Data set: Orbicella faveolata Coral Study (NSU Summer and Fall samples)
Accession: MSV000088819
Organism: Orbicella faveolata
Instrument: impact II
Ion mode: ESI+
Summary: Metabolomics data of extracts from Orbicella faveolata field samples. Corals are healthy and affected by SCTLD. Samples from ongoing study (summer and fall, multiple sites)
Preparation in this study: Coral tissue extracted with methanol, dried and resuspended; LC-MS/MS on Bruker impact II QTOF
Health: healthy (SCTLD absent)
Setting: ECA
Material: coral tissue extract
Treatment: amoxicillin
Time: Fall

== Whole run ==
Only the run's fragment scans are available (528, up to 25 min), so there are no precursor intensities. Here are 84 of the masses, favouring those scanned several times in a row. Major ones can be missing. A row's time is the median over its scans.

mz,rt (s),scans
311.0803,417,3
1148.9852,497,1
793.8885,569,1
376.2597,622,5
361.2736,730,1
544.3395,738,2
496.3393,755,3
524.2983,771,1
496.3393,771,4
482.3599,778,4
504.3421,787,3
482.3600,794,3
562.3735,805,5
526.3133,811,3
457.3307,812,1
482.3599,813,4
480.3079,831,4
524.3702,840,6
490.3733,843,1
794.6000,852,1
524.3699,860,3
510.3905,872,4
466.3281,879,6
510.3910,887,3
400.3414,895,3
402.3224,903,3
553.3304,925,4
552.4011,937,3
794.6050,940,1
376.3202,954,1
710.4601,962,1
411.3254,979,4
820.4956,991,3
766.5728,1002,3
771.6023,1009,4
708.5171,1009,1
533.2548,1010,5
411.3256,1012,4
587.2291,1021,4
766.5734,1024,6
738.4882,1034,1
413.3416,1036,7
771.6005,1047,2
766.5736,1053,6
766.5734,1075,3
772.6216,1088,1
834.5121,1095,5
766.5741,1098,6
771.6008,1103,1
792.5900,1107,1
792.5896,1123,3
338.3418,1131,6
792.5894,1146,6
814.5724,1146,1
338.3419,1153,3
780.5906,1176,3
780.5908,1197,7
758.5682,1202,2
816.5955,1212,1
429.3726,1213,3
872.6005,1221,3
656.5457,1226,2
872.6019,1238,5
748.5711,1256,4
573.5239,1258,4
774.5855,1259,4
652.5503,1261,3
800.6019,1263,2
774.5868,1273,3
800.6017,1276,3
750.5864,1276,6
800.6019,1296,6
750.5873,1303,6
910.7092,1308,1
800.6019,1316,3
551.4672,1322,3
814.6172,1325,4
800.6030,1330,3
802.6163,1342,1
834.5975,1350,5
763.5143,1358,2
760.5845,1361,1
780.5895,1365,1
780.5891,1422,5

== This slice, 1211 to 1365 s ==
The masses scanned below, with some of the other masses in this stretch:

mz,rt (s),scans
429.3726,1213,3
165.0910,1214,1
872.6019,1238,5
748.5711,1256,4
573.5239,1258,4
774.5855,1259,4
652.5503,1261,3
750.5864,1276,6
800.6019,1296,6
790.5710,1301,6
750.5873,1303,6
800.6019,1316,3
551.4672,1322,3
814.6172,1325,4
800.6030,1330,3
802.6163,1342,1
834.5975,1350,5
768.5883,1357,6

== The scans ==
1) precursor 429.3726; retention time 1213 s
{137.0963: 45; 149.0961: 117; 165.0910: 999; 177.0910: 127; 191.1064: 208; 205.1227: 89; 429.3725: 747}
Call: Fragments: 205.1227 C13H17O2+, 191.1064 C12H15O2+, 177.0910 C11H13O2+, 165.0910 C10H13O2+, 149.0961 C10H13O+, 137.0963 C9H13O+. Composition C29H49O2+; not identified further. (p = 0.98) Likely class: Prenol lipids.

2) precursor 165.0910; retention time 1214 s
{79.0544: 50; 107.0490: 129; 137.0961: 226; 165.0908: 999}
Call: C10H13O2+; most likely C10H12O2 as [M+H]+. No structure assigned. (p = 0.90).
Structure candidates for C10H12O2 [M+H]+, most likely first: CC(C)C1=CC=CC2(C=O)OC12 (0.07); 4-Methoxy-2,3-dimethylbenzaldehyde, COc1ccc(C=O)c(C)c1C (0.05); 3-(2-hydroxyphenyl)-2-methylpropanal, CC(C=O)Cc1ccccc1O (0.04); not listed (0.84)

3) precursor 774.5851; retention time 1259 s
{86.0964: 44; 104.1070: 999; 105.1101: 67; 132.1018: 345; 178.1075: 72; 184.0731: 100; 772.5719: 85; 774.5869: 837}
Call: Tentative composition C46H80NO8+.

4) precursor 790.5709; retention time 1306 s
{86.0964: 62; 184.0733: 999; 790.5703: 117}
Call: Lipid PC O-38:7 (C46H80NO7P, [M+H]+); chains and positions are not fixed. (p = 0.91)

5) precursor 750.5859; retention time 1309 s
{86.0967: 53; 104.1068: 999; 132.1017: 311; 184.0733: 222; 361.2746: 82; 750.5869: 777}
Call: Composition C44H80NO8+; not identified further. (p = 0.99) Likely class: Glycerolipids.

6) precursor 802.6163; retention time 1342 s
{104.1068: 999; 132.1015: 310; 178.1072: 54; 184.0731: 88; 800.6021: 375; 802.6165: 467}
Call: C48H84NO8+; most likely C48H83NO8 as [M+H]+. No structure assigned. (p = 0.96) Likely class: Glycerolipids.

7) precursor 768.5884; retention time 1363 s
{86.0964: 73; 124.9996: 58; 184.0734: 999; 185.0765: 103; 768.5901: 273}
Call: Level 3: PC O-36:4 | C44H82NO7P | [M+H]+.

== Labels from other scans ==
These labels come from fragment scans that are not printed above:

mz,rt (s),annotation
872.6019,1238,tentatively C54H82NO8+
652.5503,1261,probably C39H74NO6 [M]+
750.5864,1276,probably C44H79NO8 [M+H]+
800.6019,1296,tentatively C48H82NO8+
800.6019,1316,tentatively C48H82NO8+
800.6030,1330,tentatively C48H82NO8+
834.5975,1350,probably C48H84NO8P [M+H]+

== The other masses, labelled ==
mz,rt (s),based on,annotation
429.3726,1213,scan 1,C29H49O2+
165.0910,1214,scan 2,probably C10H12O2 [M+H]+
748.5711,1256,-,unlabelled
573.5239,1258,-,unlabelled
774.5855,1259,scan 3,tentatively C46H80NO8+
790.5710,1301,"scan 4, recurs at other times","PC O-38:7, C46H80NO7P [M+H]+ (perhaps background, or a peak's tail)"
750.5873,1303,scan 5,C44H80NO8+
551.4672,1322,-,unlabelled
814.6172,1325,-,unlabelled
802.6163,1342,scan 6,probably C48H83NO8 [M+H]+
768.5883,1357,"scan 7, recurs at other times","PC O-36:4, C44H82NO7P [M+H]+ (perhaps background, or a peak's tail)"